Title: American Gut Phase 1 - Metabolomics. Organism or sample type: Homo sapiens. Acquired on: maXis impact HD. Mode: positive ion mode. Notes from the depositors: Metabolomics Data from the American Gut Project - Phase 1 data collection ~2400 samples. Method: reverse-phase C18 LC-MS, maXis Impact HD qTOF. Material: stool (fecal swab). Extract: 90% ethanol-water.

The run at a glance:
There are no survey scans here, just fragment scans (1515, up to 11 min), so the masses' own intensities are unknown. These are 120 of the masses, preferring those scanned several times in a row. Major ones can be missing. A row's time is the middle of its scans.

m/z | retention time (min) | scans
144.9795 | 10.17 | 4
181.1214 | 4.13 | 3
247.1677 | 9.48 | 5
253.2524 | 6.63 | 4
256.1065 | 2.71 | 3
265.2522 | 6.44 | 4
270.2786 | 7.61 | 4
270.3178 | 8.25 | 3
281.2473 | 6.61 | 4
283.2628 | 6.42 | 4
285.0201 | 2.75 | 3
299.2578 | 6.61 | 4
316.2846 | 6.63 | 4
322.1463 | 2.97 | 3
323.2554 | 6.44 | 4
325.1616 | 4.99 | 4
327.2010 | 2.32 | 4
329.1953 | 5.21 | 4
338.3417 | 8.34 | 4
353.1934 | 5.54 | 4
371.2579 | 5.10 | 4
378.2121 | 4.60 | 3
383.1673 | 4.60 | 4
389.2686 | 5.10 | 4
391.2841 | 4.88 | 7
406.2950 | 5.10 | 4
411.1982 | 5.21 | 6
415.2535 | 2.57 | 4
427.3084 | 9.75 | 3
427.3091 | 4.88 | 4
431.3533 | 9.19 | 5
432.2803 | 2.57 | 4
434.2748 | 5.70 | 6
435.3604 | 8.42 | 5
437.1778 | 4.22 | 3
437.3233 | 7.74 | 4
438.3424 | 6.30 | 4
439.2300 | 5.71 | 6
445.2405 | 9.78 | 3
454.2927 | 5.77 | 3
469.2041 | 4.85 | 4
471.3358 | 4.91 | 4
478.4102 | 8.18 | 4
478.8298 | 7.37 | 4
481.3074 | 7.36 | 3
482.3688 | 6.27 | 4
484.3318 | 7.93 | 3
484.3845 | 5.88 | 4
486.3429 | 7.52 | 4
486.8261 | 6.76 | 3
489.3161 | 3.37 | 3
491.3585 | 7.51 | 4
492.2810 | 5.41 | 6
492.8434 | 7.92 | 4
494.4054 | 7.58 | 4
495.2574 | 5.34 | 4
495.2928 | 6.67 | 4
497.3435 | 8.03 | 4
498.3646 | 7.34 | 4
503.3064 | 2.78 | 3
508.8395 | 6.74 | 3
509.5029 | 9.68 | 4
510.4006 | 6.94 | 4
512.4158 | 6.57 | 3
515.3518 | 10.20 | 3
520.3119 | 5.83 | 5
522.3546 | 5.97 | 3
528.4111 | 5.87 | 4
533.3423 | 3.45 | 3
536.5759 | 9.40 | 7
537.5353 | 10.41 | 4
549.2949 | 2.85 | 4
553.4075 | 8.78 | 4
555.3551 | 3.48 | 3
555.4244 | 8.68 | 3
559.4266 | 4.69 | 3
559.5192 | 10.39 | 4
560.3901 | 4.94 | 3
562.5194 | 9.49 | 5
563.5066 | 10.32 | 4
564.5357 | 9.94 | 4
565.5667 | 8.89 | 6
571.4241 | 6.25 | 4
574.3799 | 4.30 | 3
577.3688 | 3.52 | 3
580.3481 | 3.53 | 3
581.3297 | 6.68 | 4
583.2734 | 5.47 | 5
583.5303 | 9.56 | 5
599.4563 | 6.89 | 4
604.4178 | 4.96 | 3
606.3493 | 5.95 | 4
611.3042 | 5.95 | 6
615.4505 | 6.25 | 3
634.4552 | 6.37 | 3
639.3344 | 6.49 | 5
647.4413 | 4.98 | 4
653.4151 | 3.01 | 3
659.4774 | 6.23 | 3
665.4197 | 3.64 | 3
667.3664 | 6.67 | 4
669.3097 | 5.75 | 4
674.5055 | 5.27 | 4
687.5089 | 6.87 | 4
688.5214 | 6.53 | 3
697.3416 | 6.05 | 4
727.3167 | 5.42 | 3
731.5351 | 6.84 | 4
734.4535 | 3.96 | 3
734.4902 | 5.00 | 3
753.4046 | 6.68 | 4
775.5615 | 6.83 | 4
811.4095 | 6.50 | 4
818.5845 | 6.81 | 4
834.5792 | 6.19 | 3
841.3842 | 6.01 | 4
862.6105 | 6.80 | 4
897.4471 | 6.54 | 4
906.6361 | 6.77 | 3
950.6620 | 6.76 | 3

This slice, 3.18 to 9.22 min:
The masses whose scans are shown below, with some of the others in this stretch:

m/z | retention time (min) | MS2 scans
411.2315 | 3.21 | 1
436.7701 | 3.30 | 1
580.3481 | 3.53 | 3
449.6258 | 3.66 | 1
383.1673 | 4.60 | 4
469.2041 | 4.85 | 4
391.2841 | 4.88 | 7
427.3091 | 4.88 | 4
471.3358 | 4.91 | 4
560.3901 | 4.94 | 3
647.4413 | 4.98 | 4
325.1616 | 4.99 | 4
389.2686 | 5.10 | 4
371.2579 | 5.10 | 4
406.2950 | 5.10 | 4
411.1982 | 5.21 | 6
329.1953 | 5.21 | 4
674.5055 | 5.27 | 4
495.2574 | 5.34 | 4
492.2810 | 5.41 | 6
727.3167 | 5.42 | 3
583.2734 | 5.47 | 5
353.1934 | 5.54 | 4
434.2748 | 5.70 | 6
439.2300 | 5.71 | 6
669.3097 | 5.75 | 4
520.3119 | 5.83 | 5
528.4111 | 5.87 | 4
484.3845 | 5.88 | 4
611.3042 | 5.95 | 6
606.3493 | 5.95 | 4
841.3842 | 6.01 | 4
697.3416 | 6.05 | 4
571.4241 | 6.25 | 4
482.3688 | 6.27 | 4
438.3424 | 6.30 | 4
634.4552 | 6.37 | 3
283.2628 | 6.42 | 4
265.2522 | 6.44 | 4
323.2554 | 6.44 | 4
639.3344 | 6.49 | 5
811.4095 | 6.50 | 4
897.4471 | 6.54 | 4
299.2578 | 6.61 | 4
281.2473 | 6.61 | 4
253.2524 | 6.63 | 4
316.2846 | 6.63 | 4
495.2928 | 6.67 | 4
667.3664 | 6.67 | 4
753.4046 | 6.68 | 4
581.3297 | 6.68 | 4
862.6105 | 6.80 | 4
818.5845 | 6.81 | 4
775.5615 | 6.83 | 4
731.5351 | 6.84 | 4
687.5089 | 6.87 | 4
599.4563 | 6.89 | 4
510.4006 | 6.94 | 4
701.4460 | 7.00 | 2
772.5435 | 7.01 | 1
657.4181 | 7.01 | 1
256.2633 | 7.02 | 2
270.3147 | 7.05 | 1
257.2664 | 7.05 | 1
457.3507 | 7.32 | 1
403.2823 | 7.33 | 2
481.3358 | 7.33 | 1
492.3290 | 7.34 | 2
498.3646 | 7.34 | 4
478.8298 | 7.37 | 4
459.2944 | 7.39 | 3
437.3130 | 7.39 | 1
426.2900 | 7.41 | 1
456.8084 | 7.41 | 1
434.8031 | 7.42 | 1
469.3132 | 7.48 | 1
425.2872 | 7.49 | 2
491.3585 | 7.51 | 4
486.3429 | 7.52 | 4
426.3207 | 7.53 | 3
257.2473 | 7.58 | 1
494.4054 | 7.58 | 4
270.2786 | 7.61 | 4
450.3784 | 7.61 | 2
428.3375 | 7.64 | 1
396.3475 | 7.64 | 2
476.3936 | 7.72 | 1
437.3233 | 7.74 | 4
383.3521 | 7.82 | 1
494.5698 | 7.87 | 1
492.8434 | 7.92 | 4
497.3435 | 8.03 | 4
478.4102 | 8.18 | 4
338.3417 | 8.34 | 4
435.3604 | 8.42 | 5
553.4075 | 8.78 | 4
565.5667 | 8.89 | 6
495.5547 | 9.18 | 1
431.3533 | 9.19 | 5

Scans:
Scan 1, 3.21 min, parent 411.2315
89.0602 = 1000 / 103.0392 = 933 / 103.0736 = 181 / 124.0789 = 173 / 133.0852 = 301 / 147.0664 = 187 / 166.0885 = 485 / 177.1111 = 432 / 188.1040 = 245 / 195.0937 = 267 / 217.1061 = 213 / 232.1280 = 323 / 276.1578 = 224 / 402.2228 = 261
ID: Small ions: 103.0392 C4H7O3+, 89.0602 C4H9O2+. Often a marker: 89.0602 (polyethylene glycol unit); isomers are possible.

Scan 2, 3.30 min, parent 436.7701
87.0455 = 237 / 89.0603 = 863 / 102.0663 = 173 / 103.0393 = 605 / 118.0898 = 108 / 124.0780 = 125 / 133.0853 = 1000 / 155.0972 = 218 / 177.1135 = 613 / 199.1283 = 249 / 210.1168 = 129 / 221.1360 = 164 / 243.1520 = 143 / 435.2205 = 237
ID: Small ions: 103.0393 C4H7O3+, 89.0603 C4H9O2+. Often a marker: 89.0603 (polyethylene glycol unit); isomers are possible.

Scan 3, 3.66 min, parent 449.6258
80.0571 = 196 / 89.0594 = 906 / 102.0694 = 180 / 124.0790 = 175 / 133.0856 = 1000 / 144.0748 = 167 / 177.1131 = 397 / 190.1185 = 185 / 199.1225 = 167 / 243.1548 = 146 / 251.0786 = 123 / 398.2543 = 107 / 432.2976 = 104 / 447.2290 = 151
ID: Small ions: 89.0594 C4H9O2+. Often a marker: 89.0594 (polyethylene glycol unit); isomers are possible.

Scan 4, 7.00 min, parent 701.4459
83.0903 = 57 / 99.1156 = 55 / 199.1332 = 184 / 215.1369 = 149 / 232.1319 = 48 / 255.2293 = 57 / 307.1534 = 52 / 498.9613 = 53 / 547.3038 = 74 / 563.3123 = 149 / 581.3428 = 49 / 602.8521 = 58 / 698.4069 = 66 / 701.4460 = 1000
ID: Ion formula probably C35H66NaO12+. Another ion of the same compound would help confirm this.

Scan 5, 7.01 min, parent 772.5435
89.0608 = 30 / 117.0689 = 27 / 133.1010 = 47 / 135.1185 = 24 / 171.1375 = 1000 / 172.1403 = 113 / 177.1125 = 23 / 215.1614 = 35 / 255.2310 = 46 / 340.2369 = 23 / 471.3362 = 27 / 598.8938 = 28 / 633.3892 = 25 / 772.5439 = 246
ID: Ion formula probably C38H78NO14+.
Structure candidates for C38H74O14 [M+NH4]+, most likely first:
CCCCCCCC(=O)OCCOCCOCCOCCOCCOCCOCCOCCOCCOCCOCCOC(=O)CCCCCCC: 0.27
CCCCC(CC)C(=O)OCCOCCOCCOCCOCCOCCOCCOCCOCCOCCOCCOC(=O)C(CC)CCCC: 0.14
CCCCCCCC(=O)OCCOCCOCCOCCOCCOCCOCCOCCOCCOCCOCCOC(=O)C(CC)CCCC: 0.07
not listed: 0.52
Assigned peaks:
772.5439 C38H78NO14+ (precursor)
255.2310 C16H31O2+
171.1375 C10H19O2+
133.1010 C10H13+

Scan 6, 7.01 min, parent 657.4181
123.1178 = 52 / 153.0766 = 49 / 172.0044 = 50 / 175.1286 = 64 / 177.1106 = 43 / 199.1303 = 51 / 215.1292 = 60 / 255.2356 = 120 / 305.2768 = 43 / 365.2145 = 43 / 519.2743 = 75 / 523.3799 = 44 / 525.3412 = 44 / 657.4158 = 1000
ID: No annotation.

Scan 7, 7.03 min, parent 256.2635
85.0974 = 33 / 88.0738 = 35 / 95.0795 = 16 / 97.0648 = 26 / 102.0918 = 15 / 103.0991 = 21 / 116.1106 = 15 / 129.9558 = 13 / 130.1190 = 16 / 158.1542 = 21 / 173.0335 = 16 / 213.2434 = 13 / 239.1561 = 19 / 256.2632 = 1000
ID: Likely formula C16H33NO ([M+H]+, ion C16H34NO+).

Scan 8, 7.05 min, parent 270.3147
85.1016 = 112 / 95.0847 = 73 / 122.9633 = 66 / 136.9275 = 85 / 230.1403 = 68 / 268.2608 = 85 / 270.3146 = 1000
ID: The ion is C18H40N+.

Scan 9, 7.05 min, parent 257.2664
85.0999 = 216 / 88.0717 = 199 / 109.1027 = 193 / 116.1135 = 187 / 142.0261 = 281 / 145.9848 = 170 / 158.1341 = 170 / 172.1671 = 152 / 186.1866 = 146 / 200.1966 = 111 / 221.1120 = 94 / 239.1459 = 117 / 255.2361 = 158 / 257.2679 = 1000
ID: Ion formula probably C16H34NO+. The selected precursor is its M+1 isotope peak.

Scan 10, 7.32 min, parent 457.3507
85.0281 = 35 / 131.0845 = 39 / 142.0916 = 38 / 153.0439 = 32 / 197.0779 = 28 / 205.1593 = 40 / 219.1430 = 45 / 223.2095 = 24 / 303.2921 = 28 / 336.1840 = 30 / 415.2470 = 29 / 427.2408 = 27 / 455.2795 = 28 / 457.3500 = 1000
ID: Ion formula probably C26H49O6+. A better scan would help confirm this.

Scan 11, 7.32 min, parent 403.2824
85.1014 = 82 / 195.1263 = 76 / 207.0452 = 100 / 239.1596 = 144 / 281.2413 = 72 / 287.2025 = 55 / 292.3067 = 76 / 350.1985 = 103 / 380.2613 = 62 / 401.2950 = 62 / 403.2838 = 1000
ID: Ion formula probably C23H40NaO4+. Another ion of the same compound would help confirm this.

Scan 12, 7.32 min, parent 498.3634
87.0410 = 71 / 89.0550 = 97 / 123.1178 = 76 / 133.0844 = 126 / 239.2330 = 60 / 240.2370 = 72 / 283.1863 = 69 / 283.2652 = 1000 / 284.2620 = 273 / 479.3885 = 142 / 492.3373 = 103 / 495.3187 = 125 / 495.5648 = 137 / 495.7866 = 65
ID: Ion formula probably C28H52NO4S+. A better scan would help confirm this.

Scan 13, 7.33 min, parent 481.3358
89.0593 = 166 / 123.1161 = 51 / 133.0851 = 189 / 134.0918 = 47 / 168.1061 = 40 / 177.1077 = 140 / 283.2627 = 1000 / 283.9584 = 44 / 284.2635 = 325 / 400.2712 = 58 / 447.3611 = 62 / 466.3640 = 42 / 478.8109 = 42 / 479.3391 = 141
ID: Small ions: 123.1161 C9H15+, 89.0593 C4H9O2+. Often a marker: 89.0593 (polyethylene glycol unit); isomers are possible.

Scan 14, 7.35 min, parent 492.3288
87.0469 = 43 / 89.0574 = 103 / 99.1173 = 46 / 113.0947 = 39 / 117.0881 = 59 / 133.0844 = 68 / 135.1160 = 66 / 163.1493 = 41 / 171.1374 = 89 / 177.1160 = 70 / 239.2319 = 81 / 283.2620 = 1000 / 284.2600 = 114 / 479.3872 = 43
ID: Ion formula probably C28H46NO6+. A better scan would help confirm this.
Assigned peaks:
283.2620 C18H35O2+
171.1374 C10H19O2+
135.1160 C10H15+
99.1173 C7H15+

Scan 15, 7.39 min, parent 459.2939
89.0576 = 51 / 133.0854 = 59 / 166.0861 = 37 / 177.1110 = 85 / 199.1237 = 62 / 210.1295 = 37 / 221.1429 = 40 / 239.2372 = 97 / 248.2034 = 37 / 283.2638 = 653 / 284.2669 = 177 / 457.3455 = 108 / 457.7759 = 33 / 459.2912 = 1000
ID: Ion formula probably C24H43O8+. A better scan would help confirm this.
Assigned peaks:
459.2912 C24H43O8+ (precursor)
283.2638 C18H35O2+
239.2372 C16H31O+
177.1110 C8H17O4+
133.0854 C6H13O3+

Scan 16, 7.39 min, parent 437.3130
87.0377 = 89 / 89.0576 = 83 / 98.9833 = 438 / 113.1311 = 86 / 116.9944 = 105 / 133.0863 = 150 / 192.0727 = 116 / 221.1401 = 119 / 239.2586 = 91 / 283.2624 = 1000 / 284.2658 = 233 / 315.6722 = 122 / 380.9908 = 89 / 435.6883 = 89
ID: Ion formula probably C28H41N2O2+. A better scan would help confirm this.

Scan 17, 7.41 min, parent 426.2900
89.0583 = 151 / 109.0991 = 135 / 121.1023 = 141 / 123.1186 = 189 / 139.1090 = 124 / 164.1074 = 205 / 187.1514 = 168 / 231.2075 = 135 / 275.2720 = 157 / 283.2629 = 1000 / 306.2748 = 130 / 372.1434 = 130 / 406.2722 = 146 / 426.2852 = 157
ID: Small ions: 164.1074 C10H14NO+.

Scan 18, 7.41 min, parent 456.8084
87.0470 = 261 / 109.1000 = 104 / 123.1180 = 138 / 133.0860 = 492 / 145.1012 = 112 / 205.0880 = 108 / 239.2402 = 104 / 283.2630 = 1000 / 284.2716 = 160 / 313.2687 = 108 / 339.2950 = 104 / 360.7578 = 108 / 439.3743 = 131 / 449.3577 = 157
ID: Small ions: 145.1012 C11H13+, 133.0860 C6H13O3+. Often a marker: 133.0860 (polyethylene glycol unit); isomers are possible.

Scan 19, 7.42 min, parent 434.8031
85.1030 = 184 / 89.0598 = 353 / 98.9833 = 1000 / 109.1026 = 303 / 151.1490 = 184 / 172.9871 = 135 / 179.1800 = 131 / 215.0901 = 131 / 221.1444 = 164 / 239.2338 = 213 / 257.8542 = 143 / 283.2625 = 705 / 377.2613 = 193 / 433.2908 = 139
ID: Small ions: 89.0598 C4H9O2+. Often a marker: 89.0598 (polyethylene glycol unit); isomers are possible.

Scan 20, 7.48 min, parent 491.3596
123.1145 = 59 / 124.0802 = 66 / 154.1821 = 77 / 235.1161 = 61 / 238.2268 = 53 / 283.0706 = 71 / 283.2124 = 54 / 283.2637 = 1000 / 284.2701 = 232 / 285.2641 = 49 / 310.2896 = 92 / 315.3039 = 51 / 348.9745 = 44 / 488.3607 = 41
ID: [M+H]+ of C26H50O8; a weak lead is CCCCCCCCCCCCCCCC(=O)OCCOCCOCCOCCOCC(=O)O or something close to it. A better scan would help confirm this.
Assigned peaks:
315.3039 C23H39+
283.2637 C18H35O2+
235.1161 C10H19O6+

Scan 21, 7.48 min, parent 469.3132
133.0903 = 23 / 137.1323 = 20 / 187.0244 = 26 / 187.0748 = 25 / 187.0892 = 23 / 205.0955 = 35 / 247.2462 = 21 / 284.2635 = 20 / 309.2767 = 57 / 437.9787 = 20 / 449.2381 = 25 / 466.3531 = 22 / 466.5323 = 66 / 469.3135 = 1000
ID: Ion formula probably C24H46NaO7+. Another ion of the same compound would help confirm this.

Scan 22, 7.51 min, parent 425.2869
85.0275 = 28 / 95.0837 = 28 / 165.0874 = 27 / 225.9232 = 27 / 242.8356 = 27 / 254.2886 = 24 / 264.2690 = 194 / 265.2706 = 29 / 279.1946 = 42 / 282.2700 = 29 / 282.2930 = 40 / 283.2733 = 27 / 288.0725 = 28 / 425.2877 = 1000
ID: The ion is C22H42NaO6+. A better scan would help confirm this.

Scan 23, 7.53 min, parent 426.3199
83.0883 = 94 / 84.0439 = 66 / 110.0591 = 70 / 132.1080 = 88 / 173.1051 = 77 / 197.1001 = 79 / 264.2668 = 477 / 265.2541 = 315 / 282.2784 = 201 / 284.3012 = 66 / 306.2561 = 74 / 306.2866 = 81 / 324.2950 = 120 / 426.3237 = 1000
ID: Precursor loses C6H10O5 to 264.2668. Small ions: 84.0439 C4H6NO+.

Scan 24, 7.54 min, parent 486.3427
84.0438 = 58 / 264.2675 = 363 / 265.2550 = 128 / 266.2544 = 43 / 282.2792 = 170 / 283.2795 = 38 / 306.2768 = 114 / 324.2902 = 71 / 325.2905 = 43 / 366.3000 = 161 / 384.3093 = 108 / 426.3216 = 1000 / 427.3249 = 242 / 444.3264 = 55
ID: [M+H]+ of C26H47NO7; a weak lead is [(2S,3S,4R)-2-acetamido-3,4-diacetyloxyoctadecyl] acetate, CCCCCCCCCCCCCCC(OC(C)=O)C(OC(C)=O)C(COC(C)=O)NC(C)=O or something close to it. Class: Carboxylic acids and derivatives.
Assigned peaks:
426.3216 C24H44NO5+ (C2H4O2 lost)
384.3093 C22H42NO4+
366.3000 C22H40NO3+
324.2902 C20H38NO2+
306.2768 C20H36NO+
282.2792 C18H36NO+
264.2675 C18H34N+
84.0438 C4H6NO+

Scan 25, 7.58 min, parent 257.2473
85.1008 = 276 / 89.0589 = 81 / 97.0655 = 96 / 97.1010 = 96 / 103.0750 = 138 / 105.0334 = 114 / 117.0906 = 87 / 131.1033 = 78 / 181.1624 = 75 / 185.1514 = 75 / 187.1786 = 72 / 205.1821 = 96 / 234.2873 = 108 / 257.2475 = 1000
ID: Likely formula C16H32O2 ([M+H]+, ion C16H33O2+).

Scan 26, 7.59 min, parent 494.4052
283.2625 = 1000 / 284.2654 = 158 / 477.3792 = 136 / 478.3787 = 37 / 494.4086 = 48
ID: The ion is C26H56NO7+. Much of the strong signal is not assigned to this ion.

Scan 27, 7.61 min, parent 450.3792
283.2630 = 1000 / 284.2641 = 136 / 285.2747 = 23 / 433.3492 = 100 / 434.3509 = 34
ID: The ion is C24H52NO6+. Much of the strong signal is not assigned to this ion.

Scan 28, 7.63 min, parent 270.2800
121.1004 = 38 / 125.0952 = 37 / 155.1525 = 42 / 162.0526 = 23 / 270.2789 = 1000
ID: The ion is C17H36NO+. A better scan would help confirm this.
Assigned peaks:
270.2789 C17H36NO+ (precursor)
125.0952 C8H13O+
121.1004 C9H13+

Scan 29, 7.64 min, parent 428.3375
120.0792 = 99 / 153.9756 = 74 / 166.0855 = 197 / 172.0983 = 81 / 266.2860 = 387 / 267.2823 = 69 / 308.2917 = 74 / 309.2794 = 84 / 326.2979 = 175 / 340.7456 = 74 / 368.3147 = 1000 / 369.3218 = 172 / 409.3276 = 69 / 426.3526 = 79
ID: Likely formula C24H45NO5 ([M+H]+, ion C24H46NO5+).
Structure candidates for C24H45NO5 [M+H]+, most likely first:
[(2S,3R)-2-acetamido-3-acetyloxyoctadecyl] acetate, CCCCCCCCCCCCCCCC(OC(C)=O)C(COC(C)=O)NC(C)=O: 0.14
not listed: 0.86
Assigned peaks:
368.3147 C22H42NO3+ (C2H4O2 lost)
309.2794 C20H37O2+
166.0855 C9H12NO2+

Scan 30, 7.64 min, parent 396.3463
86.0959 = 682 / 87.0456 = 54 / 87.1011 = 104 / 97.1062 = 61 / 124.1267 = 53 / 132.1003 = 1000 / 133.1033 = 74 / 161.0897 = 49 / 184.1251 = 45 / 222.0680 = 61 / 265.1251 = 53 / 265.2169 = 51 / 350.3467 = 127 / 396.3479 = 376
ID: The ion is C24H46NO3+. A better scan would help confirm this.

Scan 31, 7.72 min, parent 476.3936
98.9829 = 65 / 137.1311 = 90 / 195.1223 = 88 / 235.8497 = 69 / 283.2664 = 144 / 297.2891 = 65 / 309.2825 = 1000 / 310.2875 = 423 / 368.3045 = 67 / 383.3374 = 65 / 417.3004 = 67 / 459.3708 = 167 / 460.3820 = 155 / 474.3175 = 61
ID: Likely formula C26H50O6 ([M+NH4]+, ion C26H54NO6+). Much of the strong signal is not assigned to this ion.

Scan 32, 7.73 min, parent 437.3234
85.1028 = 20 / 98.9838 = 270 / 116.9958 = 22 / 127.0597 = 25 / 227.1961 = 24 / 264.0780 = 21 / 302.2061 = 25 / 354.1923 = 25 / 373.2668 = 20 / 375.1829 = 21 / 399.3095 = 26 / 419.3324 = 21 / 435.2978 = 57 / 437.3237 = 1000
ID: Ion formula probably C24H46NaO5+. Another ion of the same compound would help confirm this.

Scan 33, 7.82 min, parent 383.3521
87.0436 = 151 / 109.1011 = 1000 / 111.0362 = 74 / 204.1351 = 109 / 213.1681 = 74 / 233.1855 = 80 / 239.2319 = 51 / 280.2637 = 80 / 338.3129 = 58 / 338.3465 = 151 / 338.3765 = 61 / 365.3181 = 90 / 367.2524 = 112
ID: Ion formula probably C24H47O3+.
Structure candidates for C24H46O3 [M+H]+, most likely first:
4-(oxolan-2-yl)butan-2-yl hexadecanoate, CCCCCCCCCCCCCCCC(=O)OC(C)CCC1CCCO1: 0.09
CCCCCCCCCCCCCCCC(=O)OC(C)C1CCC(O)CC1 (in silico): 0.07
not listed: 0.84
Assigned peaks:
109.1011 C8H13+
87.0436 C4H7O2+

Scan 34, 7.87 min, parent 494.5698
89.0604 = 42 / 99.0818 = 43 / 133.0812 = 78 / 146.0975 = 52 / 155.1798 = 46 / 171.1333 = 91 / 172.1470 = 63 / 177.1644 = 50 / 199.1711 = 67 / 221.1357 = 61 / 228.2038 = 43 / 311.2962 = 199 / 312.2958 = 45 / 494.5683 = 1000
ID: Small ions: 155.1798 C11H23+, 89.0604 C4H9O2+. Often a marker: 89.0604 (polyethylene glycol unit); isomers are possible.

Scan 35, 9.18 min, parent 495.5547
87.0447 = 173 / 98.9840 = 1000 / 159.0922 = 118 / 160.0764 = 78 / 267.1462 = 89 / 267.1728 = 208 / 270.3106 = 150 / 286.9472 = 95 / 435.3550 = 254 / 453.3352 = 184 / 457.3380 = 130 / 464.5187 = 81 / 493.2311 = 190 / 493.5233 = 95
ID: Small ions: 87.0447 C4H7O2+.

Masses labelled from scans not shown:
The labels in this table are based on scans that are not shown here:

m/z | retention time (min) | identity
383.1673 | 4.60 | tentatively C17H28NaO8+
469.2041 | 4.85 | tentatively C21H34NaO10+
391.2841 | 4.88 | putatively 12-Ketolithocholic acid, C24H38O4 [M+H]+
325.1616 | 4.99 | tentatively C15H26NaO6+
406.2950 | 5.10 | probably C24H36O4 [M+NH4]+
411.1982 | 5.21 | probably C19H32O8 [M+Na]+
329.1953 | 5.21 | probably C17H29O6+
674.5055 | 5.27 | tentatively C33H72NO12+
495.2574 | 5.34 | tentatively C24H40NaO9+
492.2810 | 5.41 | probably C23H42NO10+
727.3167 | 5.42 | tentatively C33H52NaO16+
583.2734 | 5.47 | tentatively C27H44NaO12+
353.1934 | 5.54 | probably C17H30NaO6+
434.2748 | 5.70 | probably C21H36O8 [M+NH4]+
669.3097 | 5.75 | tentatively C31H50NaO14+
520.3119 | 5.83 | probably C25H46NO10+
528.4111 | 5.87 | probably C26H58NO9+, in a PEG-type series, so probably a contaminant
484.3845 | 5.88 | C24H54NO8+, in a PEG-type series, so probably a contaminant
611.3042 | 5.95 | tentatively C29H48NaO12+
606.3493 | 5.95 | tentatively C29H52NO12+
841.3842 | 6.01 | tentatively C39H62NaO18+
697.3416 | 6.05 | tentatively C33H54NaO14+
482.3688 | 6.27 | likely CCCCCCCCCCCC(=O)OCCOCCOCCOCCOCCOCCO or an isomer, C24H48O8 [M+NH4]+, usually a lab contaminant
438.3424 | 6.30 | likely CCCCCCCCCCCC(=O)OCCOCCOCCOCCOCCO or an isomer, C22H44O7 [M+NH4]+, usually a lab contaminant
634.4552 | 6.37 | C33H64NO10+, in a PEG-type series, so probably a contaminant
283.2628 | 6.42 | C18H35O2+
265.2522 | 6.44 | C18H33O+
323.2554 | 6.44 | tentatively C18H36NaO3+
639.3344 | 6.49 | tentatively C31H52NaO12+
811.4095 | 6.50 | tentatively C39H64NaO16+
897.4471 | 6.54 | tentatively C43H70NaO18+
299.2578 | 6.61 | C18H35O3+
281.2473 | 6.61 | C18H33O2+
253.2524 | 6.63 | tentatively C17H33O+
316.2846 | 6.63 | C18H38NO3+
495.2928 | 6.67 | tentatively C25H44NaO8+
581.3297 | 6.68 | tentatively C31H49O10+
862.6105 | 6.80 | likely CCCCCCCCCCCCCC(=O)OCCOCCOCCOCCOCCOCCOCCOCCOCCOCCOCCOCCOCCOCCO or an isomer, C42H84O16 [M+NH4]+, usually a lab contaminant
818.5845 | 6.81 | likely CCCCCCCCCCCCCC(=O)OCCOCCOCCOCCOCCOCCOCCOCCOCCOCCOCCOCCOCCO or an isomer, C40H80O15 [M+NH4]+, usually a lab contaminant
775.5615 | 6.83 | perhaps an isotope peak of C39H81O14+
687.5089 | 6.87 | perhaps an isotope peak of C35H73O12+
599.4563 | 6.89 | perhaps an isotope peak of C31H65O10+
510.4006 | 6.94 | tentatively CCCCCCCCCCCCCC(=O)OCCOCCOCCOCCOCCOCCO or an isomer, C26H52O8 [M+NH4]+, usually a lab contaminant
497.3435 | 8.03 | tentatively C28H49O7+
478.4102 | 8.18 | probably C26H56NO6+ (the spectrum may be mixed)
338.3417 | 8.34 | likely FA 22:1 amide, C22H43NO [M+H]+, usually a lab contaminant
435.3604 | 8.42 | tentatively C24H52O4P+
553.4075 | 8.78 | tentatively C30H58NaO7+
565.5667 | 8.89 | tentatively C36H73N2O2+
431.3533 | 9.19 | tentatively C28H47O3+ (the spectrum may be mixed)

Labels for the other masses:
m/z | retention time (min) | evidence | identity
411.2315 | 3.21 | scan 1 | unknown
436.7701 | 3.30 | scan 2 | unknown
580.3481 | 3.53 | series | likely an ethoxylated polymer, in a series 44.026 Da apart in neutral mass
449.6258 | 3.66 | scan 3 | unknown
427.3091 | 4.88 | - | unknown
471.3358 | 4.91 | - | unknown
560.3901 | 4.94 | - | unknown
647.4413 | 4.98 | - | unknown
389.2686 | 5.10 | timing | probably [M+H]+ of the molecule that gives 406.2950 (C24H36O4)
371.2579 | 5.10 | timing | probably [M+H-H2O]+ of the molecule that gives 406.2950 (C24H36O4)
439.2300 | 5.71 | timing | probably [M+Na]+ of the molecule that gives 434.2748 (C21H36O8)
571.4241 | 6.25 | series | likely an ethoxylated polymer, in a series 44.026 Da apart in neutral mass
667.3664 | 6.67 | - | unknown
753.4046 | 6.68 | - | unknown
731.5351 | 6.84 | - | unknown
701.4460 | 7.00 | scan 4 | tentatively C35H66NaO12+
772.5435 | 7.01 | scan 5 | tentatively C38H78NO14+
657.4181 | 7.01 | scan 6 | unknown
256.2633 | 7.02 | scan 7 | probably C16H33NO [M+H]+
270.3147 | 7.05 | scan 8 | probably C18H40N+
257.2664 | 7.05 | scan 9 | perhaps an isotope peak of C16H34NO+
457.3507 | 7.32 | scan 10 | tentatively C26H49O6+
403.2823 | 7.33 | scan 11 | tentatively C23H40NaO4+
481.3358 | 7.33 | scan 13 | unknown
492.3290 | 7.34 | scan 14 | tentatively C28H46NO6+
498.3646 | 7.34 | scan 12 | tentatively C28H52NO4S+
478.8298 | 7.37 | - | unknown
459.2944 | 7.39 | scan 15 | tentatively C24H43O8+
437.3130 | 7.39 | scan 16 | tentatively C28H41N2O2+
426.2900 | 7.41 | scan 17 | unknown
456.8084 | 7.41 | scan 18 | unknown
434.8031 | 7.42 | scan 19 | unknown
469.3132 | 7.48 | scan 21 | tentatively C24H46NaO7+
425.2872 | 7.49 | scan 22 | probably C22H42NaO6+
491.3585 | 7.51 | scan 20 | tentatively CCCCCCCCCCCCCCCC(=O)OCCOCCOCCOCCOCC(=O)O or an isomer, C26H50O8 [M+H]+, usually a lab contaminant
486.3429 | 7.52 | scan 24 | tentatively [(2S,3S,4R)-2-acetamido-3,4-diacetyloxyoctadecyl] acetate or an isomer, C26H47NO7 [M+H]+
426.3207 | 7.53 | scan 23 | unknown
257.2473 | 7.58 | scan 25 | probably C16H32O2 [M+H]+
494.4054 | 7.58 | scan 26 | probably C26H56NO7+ (the spectrum may be mixed)
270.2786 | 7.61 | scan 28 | probably C17H36NO+
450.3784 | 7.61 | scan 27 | probably C24H52NO6+ (the spectrum may be mixed)
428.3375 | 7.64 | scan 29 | probably C24H45NO5 [M+H]+
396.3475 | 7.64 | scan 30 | probably C24H46NO3+
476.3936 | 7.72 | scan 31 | probably C26H50O6 [M+NH4]+ (the spectrum may be mixed)
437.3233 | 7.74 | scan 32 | tentatively C24H46NaO5+
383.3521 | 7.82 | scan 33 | tentatively C24H47O3+
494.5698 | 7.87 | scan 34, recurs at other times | unknown (perhaps background, or a peak's tail)
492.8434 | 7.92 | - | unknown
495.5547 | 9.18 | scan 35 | unknown

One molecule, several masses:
- At 5.10 min, 3 masses probably come from one molecule, C24H36O4: 406.2950 [M+NH4]+, 389.2686 [M+H]+ and 371.2579 [M+H-H2O]+.
- At 5.70 min, 2 masses probably come from one molecule, C21H36O8: 434.2748 [M+NH4]+ and 439.2300 [M+Na]+.